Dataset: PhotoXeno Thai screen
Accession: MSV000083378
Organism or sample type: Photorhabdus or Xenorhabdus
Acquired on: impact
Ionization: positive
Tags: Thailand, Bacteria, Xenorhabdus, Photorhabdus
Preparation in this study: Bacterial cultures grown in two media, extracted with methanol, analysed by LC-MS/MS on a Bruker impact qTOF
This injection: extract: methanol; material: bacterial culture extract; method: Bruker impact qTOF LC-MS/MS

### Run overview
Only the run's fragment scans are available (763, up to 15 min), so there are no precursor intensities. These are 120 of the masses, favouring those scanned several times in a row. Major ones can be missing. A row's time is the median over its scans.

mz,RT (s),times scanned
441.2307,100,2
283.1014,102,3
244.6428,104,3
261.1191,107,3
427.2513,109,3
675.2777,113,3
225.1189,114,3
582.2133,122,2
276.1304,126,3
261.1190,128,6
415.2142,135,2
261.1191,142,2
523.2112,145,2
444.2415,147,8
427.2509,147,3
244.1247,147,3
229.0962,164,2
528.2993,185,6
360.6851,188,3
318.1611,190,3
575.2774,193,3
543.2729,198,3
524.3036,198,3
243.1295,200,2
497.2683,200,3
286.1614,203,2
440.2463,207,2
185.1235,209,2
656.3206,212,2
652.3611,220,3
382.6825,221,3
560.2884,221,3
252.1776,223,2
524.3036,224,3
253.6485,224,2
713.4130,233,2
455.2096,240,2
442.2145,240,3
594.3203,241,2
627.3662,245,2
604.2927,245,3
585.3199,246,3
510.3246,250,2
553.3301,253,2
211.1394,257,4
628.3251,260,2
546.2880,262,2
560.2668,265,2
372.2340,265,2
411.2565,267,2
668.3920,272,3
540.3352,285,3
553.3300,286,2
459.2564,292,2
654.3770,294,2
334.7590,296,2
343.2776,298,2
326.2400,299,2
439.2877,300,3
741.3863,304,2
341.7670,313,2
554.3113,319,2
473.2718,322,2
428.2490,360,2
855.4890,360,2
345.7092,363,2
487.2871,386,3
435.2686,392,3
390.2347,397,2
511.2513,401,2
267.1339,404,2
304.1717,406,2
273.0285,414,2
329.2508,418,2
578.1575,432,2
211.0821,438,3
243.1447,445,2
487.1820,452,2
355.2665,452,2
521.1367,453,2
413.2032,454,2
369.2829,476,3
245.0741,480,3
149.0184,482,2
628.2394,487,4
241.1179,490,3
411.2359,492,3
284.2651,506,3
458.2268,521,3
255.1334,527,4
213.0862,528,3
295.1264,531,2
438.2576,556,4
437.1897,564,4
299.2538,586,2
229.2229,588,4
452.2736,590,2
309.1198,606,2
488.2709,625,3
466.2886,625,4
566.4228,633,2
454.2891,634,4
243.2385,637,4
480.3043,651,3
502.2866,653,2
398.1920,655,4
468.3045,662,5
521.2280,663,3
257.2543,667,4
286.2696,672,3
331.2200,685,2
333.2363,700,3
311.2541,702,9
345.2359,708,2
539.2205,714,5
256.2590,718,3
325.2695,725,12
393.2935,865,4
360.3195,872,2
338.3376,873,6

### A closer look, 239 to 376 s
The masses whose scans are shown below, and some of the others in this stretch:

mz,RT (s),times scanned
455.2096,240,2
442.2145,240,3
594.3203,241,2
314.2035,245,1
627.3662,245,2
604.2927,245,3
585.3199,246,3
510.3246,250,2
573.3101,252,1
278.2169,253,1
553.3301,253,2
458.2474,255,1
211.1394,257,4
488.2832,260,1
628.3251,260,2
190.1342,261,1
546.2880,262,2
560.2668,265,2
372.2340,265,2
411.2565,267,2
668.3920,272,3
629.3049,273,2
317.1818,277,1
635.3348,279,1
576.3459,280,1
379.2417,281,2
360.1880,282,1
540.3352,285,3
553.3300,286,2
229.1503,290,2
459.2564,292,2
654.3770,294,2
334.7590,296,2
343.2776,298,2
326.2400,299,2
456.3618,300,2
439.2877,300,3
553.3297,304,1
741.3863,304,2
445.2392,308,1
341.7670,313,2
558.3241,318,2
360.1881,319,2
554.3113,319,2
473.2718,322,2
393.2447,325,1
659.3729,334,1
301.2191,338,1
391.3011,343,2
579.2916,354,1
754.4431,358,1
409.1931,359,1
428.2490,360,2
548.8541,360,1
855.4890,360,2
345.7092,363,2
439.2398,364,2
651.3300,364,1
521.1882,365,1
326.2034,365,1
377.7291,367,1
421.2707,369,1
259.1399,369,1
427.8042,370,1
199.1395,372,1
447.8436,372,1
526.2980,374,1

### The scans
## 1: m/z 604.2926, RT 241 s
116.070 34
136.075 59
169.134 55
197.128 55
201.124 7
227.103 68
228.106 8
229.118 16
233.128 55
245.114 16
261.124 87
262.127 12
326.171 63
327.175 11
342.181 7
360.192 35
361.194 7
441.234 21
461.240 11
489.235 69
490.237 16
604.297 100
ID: [M+H]+ of C29H41N5O9; probably beta-casochemotide-1, CC(C)C(NC(=O)C1CCCN1C(=O)C(N)Cc1ccc(O)cc1)C(=O)NC(CCC(=O)O)C(=O)N1CCCC1C(=O)O or a near isomer. Class: Polypeptides.
Annotated peaks: 604.297 precursor; 489.235 C24H33N4O7+; 342.181 C19H24N3O3+; 201.124 C9H17N2O3+; 197.128 C10H17N2O2+; 169.134 C9H17N2O+; 136.075 C8H10NO+; 116.070 C5H10NO2+

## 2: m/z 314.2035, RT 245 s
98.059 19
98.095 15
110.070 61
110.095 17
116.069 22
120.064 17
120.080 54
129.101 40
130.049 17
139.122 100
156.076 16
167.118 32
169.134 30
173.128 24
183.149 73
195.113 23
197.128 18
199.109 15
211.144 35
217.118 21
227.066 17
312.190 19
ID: Tentative composition C15H28N3O4+. Class: Carboxylic acids and derivatives. A better scan would help confirm this.
Annotated peaks: 217.118 C9H17N2O4+; 211.144 C11H19N2O2+; 197.128 C10H17N2O2+; 195.113 C10H15N2O2+; 183.149 C10H19N2O+; 173.128 C8H17N2O2+; 169.134 C9H17N2O+; 167.118 C9H15N2O+; 156.076 C6H10N3O2+; 139.122 C8H15N2+; 130.049 C5H8NO3+; 129.101 C6H13N2O+; 120.064 C4H10NO3+; 116.069 C5H10NO2+; 110.095 C7H12N+; 110.070 C5H8N3+; 98.095 C6H12N+; 98.059 C5H8NO+

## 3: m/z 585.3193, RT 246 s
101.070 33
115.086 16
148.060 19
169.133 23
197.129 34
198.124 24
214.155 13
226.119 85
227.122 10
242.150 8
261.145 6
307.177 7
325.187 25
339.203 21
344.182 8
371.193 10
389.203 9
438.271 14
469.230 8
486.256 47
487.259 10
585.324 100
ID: Tentatively CC(C)CC(NC(=O)C(CCC(N)=O)NC(=O)C1CCCN1C(=O)C(N)C(C)C)C(=O)NC(CCC(=O)O)C(=O)O or a related isomer (C26H44N6O9, [M+H]+). Class: Polypeptides.
Annotated peaks: 585.324 precursor; 486.256 C21H36N5O8+; 469.230 C21H33N4O8+; 371.193 C16H27N4O6+; 197.129 C10H17N2O2+; 169.133 C9H17N2O+; 115.086 C5H11N2O+; 101.070 C4H9N2O+
Ranked candidates for C26H44N6O9 [M+H]+: CC(C)CC(NC(=O)C(CCC(N)=O)NC(=O)C1CCCN1C(=O)C(N)C(C)C)C(=O)NC(CCC(=O)O)C(=O)O, p=0.22; CCC(C)C(NC(=O)C(CCC(N)=O)NC(=O)C1CCCN1C(=O)C(N)C(C)C)C(=O)NC(CCC(=O)O)C(=O)O (in silico), p=0.04; something else, p=0.74

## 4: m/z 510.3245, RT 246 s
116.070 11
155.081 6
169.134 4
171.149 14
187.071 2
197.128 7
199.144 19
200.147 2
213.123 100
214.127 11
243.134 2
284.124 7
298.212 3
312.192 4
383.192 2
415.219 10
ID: [M+H]+ of C25H43N5O6; probably CC(C)C(N)C(=O)NC(C(=O)NC(C(=O)N1CCCC1C(=O)N1CCCC1C(=O)O)C(C)C)C(C)C or a near isomer. Class: Polypeptides.
Annotated peaks: 312.192 C15H26N3O4+; 284.124 C12H18N3O5+; 213.123 C10H17N2O3+; 199.144 C10H19N2O2+; 197.128 C10H17N2O2+; 171.149 C9H19N2O+; 169.134 C9H17N2O+; 155.081 C7H11N2O2+; 116.070 C5H10NO2+

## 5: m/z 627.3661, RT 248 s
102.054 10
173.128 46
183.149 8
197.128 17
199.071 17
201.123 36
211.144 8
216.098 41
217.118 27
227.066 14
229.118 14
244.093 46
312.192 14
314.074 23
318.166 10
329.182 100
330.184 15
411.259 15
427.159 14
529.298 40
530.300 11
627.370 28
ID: Tentatively CCC(C)C(NC(=O)C1CCCN1C(=O)C(N)C(C)C)C(=O)NC(C(=O)N1CCCC1C(=O)NC(C(=O)O)C(C)O)C(C)O or a related isomer (C29H50N6O9, [M+H]+). Class: Polypeptides.
Annotated peaks: 627.370 precursor; 427.159 C16H23N6O8+; 216.098 C8H14N3O4+; 211.144 C11H19N2O2+; 201.123 C9H17N2O3+; 197.128 C10H17N2O2+; 183.149 C10H19N2O+; 173.128 C8H17N2O2+; 102.054 C4H8NO2+
Ranked candidates for C29H50N6O9 [M+H]+: CCC(C)C(NC(=O)C1CCCN1C(=O)C(N)C(C)C)C(=O)NC(C(=O)N1CCCC1C(=O)NC(C(=O)O)C(C)O)C(C)O, p=0.29; CC(C)CC(NC(=O)C1CCCN1C(=O)C(N)C(C)C)C(=O)NC(C(=O)N1CCCC1C(=O)NC(C(=O)O)C(C)O)C(C)O (in silico), p=0.05; something else, p=0.66

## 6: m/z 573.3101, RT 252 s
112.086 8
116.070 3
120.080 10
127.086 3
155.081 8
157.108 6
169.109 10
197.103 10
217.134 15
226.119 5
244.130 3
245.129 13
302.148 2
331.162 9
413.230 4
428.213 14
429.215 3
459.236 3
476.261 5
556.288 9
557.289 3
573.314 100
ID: Tentatively NC(N)=NCCCC(N)C(=O)NCC(=O)N1CCCC1C(=O)NC(Cc1ccccc1)C(=O)N1CCCC1C(=O)O or a related isomer (C27H40N8O6, [M+H]+). Class: Polypeptides.
Annotated peaks: 573.314 precursor; 556.288 C27H38N7O6+; 476.261 C22H34N7O5+; 459.236 C22H31N6O5+; 302.148 C16H20N3O3+; 217.134 C13H17N2O+; 169.109 C7H13N4O+; 157.108 C6H13N4O+; 155.081 C7H11N2O2+; 127.086 C6H11N2O+; 116.070 C5H10NO2+; 112.086 C5H10N3+
Ranked candidates for C27H40N8O6 [M+H]+: NC(N)=NCCCC(N)C(=O)NCC(=O)N1CCCC1C(=O)NC(Cc1ccccc1)C(=O)N1CCCC1C(=O)O, p=0.10; something else, p=0.90

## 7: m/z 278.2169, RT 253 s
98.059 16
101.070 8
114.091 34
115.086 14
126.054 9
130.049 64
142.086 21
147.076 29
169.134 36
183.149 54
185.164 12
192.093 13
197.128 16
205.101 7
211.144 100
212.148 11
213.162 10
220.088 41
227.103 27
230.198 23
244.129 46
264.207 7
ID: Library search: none. Formula: undetermined. Low-mass fragments fit 115.086 C5H11N2O+, 101.070 C4H9N2O+.

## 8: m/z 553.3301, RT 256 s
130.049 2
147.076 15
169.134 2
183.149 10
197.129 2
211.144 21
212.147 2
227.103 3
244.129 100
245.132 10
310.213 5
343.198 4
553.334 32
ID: Tentatively CC(C)CC(N)C(=O)N1CCCC1C(=O)NC(C(=O)N1CCCC1C(=O)NC(CCC(N)=O)C(=O)O)C(C)C or a related isomer (C26H44N6O7, [M+H]+).
Annotated peaks: 553.334 precursor; 211.144 C11H19N2O2+; 183.149 C10H19N2O+; 147.076 C5H11N2O3+

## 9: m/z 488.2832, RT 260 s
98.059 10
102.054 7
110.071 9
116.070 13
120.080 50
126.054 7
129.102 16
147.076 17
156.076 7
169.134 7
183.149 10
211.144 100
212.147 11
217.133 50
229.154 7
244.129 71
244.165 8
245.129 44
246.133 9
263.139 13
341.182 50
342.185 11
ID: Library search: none. Formula: undetermined. Low-mass fragments fit 116.070 C5H10NO2+, 102.054 C4H8NO2+.

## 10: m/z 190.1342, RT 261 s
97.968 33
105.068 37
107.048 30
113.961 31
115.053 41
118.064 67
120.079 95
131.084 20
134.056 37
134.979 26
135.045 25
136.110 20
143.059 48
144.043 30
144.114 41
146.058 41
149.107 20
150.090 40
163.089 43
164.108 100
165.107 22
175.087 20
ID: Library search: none. Formula: undetermined.

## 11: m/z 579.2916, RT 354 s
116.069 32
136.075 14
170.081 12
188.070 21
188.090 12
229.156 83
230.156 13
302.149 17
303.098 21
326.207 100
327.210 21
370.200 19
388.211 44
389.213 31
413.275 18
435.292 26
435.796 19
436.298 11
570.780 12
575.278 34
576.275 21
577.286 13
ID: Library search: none. Formula: undetermined. Low-mass fragments fit 116.069 C5H10NO2+.

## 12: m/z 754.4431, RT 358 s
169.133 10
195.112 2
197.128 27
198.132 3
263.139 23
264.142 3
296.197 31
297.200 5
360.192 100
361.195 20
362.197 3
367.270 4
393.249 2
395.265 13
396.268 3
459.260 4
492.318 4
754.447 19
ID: C39H60N7O8+; most likely C39H59N7O8 as [M+H]+. No structure assigned. Class: Polypeptides.
Annotated peaks: 754.447 precursor; 197.128 C10H17N2O2+; 169.133 C9H17N2O+
Ranked candidates for C39H59N7O8 [M+H]+: CC(C)C(N)C(=O)N1CCCC1C(=O)NC(C(=O)NC(C(=O)N1CCCC1C(=O)N1CCCC1C(=O)NC(Cc1ccccc1)C(=O)O)C(C)C)C(C)C (in silico), p=0.12; something else, p=0.88

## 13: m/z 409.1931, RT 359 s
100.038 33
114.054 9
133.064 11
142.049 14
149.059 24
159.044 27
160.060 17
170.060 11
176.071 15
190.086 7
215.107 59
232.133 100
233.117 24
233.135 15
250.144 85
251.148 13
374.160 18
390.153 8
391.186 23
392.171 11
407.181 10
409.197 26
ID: C20H29N2O7+; most likely C20H28N2O7 as [M+H]+. No structure assigned.
Annotated peaks: 409.197 precursor; 392.171 C20H26NO7+; 391.186 C20H27N2O6+; 374.160 C20H24NO6+; 250.144 C14H20NO3+; 233.117 C14H17O3+; 232.133 C14H18NO2+; 215.107 C14H15O2+; 190.086 C11H12NO2+; 176.071 C10H10NO2+; 170.060 C11H8NO+; 160.060 C6H10NO4+; 159.044 C10H7O2+; 149.059 C9H9O2+; 142.049 C6H8NO3+; 133.064 C9H9O+; 114.054 C5H8NO2+; 100.038 C4H6NO2+
Ranked candidates: Bacillcoumacin B, CC(=O)NCC(O)C(O)C(=O)NC(CC(C)C)C1Cc2cccc(O)c2C(=O)O1 as [M+H]+, p=0.06; Bacillcoumacin D, CC(C)CC(NC(=O)C(O)C1CCC(=O)O1)C1Cc2cccc(O)c2C(=O)O1 as [M+NH4]+, p=0.04; something else, p=0.90

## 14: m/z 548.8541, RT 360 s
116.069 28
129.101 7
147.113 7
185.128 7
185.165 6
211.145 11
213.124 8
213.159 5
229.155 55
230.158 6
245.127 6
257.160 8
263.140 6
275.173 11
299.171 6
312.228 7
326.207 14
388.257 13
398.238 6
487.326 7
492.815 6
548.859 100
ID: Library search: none. Formula: undetermined. Low-mass fragments fit 116.069 C5H10NO2+.

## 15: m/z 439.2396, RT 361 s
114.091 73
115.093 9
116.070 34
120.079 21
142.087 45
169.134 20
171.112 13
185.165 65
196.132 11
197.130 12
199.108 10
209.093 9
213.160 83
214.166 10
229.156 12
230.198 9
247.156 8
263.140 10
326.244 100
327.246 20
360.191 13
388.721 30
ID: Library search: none. Candidate ion formulas, none certain: C22H35N2O7+, score 0.18. Low-mass fragments fit 116.070 C5H10NO2+.

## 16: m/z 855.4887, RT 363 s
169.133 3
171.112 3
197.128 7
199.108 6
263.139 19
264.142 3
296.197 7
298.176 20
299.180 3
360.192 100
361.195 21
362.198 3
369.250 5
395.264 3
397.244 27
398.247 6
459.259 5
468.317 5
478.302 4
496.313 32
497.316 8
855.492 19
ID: Tentatively CC(C)C(NC(=O)C(NC(=O)C1CCCN1C(=O)C(N)C(C)O)C(C)C)C(=O)NC(C(=O)N1CCCC1C(=O)N1CCCC1C(=O)NC(Cc1ccccc1)C(=O)O)C(C)C or a related isomer (C43H66N8O10, [M+H]+). Class: Polypeptides.
Annotated peaks: 855.492 precursor; 199.108 C9H15N2O3+; 197.128 C10H17N2O2+

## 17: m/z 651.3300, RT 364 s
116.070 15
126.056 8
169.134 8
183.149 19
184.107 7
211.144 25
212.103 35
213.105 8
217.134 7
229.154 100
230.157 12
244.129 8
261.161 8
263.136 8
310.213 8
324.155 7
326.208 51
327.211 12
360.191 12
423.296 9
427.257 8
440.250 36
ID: C30H47N6O10+; most likely C30H46N6O10 as [M+H]+. No structure assigned. A better scan would help confirm this.
Annotated peaks: 229.154 C11H21N2O3+; 217.134 C13H17N2O+; 212.103 C9H14N3O3+; 211.144 C11H19N2O2+; 184.107 C8H14N3O2+; 183.149 C10H19N2O+; 169.134 C9H17N2O+; 126.056 C6H8NO2+; 116.070 C5H10NO2+

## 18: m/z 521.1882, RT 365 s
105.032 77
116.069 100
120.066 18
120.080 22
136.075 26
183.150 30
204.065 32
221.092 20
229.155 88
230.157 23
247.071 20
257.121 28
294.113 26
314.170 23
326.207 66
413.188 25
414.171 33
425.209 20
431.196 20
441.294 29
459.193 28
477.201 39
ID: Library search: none. Formula: undetermined. Precursor loses CO2 to 477.201. Low-mass fragments fit 116.069 C5H10NO2+.

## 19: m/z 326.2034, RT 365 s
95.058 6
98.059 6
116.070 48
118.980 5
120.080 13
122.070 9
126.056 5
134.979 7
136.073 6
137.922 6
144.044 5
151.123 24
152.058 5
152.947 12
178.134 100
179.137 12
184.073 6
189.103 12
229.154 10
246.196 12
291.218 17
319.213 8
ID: C16H28N3O4+; most likely C16H27N3O4 as [M+H]+. No structure assigned.
Annotated peaks: 246.196 C15H24N3+; 229.154 C11H21N2O3+; 178.134 C10H16N3+; 151.123 C9H15N2+; 144.044 C9H6NO+; 136.073 C8H10NO+; 126.056 C6H8NO2+; 122.070 C6H8N3+; 116.070 C5H10NO2+; 98.059 C5H8NO+

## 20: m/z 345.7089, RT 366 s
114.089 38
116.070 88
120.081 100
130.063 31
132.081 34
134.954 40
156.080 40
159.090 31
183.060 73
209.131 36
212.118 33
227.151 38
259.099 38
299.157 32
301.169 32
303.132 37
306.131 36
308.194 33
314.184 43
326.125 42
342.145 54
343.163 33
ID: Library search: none. Formula: undetermined. Low-mass fragments fit 116.070 C5H10NO2+.

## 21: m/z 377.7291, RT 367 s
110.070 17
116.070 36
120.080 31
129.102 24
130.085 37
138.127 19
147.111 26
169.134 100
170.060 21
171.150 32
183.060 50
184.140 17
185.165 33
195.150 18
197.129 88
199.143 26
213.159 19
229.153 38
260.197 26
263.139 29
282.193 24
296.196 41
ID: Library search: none. Formula: undetermined. Low-mass fragments fit 171.150 C9H19N2O+, 116.070 C5H10NO2+.

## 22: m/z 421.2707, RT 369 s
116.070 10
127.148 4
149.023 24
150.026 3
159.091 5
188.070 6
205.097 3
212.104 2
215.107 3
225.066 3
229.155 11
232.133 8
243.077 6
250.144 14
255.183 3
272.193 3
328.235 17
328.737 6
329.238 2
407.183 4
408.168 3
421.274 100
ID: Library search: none. Formula: undetermined. Low-mass fragments fit 127.148 C9H19+, 116.070 C5H10NO2+.

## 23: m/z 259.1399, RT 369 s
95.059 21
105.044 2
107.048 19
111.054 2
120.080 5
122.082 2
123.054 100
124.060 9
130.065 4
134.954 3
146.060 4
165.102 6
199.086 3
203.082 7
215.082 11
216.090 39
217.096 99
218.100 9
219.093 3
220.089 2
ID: Tentatively lumizinone A, CC(C)Cc1ncc(Cc2ccc(O)cc2)[nH]c1=O (C15H18N2O2, [M+H]+). A better scan would help confirm this.
Annotated peaks: 217.096 C12H13N2O2+; 215.082 C12H11N2O2+; 203.082 C11H11N2O2+; 165.102 C9H13N2O+; 123.054 C6H7N2O+; 107.048 C7H7O+; 95.059 C5H7N2+
Ranked candidates for C15H18N2O2 [M+H]+: lumizinone A, CC(C)Cc1ncc(Cc2ccc(O)cc2)[nH]c1=O, p=0.65; something else, p=0.35

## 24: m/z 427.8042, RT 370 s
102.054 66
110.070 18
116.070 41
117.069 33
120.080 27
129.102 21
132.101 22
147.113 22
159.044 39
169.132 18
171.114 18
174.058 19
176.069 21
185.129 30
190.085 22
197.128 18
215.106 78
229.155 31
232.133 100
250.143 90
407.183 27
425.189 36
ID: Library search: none. Formula: undetermined. Low-mass fragments fit 116.070 C5H10NO2+, 102.054 C4H8NO2+.

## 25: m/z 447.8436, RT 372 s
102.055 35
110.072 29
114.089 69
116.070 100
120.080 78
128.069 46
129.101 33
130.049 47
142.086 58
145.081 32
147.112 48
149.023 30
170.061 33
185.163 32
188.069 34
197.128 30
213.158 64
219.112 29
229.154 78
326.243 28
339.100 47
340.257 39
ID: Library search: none. Formula: undetermined. Low-mass fragments fit 116.070 C5H10NO2+, 102.055 C4H8NO2+.

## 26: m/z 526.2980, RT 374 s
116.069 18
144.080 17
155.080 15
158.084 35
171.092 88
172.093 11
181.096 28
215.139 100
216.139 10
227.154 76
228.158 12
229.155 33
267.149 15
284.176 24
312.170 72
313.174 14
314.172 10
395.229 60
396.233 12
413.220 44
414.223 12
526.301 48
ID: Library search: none. Formula: undetermined. Low-mass fragments fit 116.069 C5H10NO2+.

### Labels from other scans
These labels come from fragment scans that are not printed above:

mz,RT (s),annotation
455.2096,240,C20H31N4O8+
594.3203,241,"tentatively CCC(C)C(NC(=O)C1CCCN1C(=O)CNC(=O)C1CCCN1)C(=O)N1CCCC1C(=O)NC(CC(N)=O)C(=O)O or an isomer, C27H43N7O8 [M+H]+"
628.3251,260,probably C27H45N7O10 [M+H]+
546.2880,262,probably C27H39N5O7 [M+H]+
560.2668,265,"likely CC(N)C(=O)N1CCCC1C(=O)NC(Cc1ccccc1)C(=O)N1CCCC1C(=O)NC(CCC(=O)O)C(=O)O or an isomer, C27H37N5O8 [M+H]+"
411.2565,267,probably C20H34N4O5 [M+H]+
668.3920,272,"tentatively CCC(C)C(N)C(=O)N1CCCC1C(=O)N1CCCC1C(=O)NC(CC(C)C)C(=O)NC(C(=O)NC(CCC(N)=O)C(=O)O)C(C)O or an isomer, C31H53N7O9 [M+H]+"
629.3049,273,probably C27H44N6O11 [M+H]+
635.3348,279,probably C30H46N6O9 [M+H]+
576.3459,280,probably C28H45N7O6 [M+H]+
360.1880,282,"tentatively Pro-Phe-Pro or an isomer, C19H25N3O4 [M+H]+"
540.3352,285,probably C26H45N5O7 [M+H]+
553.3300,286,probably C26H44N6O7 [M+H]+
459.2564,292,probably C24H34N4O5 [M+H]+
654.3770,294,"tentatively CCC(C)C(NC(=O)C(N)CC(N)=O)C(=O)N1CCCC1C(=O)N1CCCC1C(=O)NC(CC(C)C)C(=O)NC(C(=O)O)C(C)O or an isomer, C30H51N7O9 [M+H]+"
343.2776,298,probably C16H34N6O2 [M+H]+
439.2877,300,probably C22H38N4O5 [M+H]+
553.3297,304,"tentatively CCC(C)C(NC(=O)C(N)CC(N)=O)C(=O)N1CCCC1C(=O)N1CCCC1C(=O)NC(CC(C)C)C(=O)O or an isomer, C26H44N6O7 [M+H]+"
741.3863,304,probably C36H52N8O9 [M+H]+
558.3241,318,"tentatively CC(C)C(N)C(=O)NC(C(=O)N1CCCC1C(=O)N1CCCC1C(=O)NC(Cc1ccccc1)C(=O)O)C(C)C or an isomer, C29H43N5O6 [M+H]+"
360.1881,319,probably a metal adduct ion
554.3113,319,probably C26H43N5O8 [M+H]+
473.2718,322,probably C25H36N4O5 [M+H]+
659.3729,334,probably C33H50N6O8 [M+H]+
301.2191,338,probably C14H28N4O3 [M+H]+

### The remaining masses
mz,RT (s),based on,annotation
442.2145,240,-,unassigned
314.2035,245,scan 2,tentatively C15H28N3O4+
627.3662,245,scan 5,"tentatively CCC(C)C(NC(=O)C1CCCN1C(=O)C(N)C(C)C)C(=O)NC(C(=O)N1CCCC1C(=O)NC(C(=O)O)C(C)O)C(C)O or an isomer, C29H50N6O9 [M+H]+"
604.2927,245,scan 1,"likely beta-casochemotide-1 or an isomer, C29H41N5O9 [M+H]+"
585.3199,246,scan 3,"tentatively CC(C)CC(NC(=O)C(CCC(N)=O)NC(=O)C1CCCN1C(=O)C(N)C(C)C)C(=O)NC(CCC(=O)O)C(=O)O or an isomer, C26H44N6O9 [M+H]+"
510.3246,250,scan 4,"likely CC(C)C(N)C(=O)NC(C(=O)NC(C(=O)N1CCCC1C(=O)N1CCCC1C(=O)O)C(C)C)C(C)C or an isomer, C25H43N5O6 [M+H]+"
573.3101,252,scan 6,"tentatively NC(N)=NCCCC(N)C(=O)NCC(=O)N1CCCC1C(=O)NC(Cc1ccccc1)C(=O)N1CCCC1C(=O)O or an isomer, C27H40N8O6 [M+H]+"
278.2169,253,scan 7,unassigned
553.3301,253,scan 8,"tentatively CC(C)CC(N)C(=O)N1CCCC1C(=O)NC(C(=O)N1CCCC1C(=O)NC(CCC(N)=O)C(=O)O)C(C)C or an isomer, C26H44N6O7 [M+H]+"
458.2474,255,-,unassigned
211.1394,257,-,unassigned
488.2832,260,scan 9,unassigned
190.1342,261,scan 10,unassigned
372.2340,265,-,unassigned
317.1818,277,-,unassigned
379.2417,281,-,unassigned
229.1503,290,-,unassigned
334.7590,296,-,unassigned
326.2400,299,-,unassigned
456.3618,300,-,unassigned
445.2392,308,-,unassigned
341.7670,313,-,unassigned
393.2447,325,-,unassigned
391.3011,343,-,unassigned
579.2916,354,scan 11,unassigned
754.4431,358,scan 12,probably C39H59N7O8 [M+H]+
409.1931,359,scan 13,probably C20H28N2O7 [M+H]+
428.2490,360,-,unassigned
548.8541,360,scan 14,unassigned
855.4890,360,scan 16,"tentatively CC(C)C(NC(=O)C(NC(=O)C1CCCN1C(=O)C(N)C(C)O)C(C)C)C(=O)NC(C(=O)N1CCCC1C(=O)N1CCCC1C(=O)NC(Cc1ccccc1)C(=O)O)C(C)C or an isomer, C43H66N8O10 [M+H]+"
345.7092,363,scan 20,unassigned
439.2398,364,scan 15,unassigned
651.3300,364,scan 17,probably C30H46N6O10 [M+H]+
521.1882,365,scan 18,unassigned
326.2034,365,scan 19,probably C16H27N3O4 [M+H]+
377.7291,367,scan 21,unassigned
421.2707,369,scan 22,unassigned
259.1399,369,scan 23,"tentatively lumizinone A, C15H18N2O2 [M+H]+"
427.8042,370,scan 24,unassigned
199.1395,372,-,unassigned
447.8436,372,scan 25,unassigned
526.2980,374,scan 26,unassigned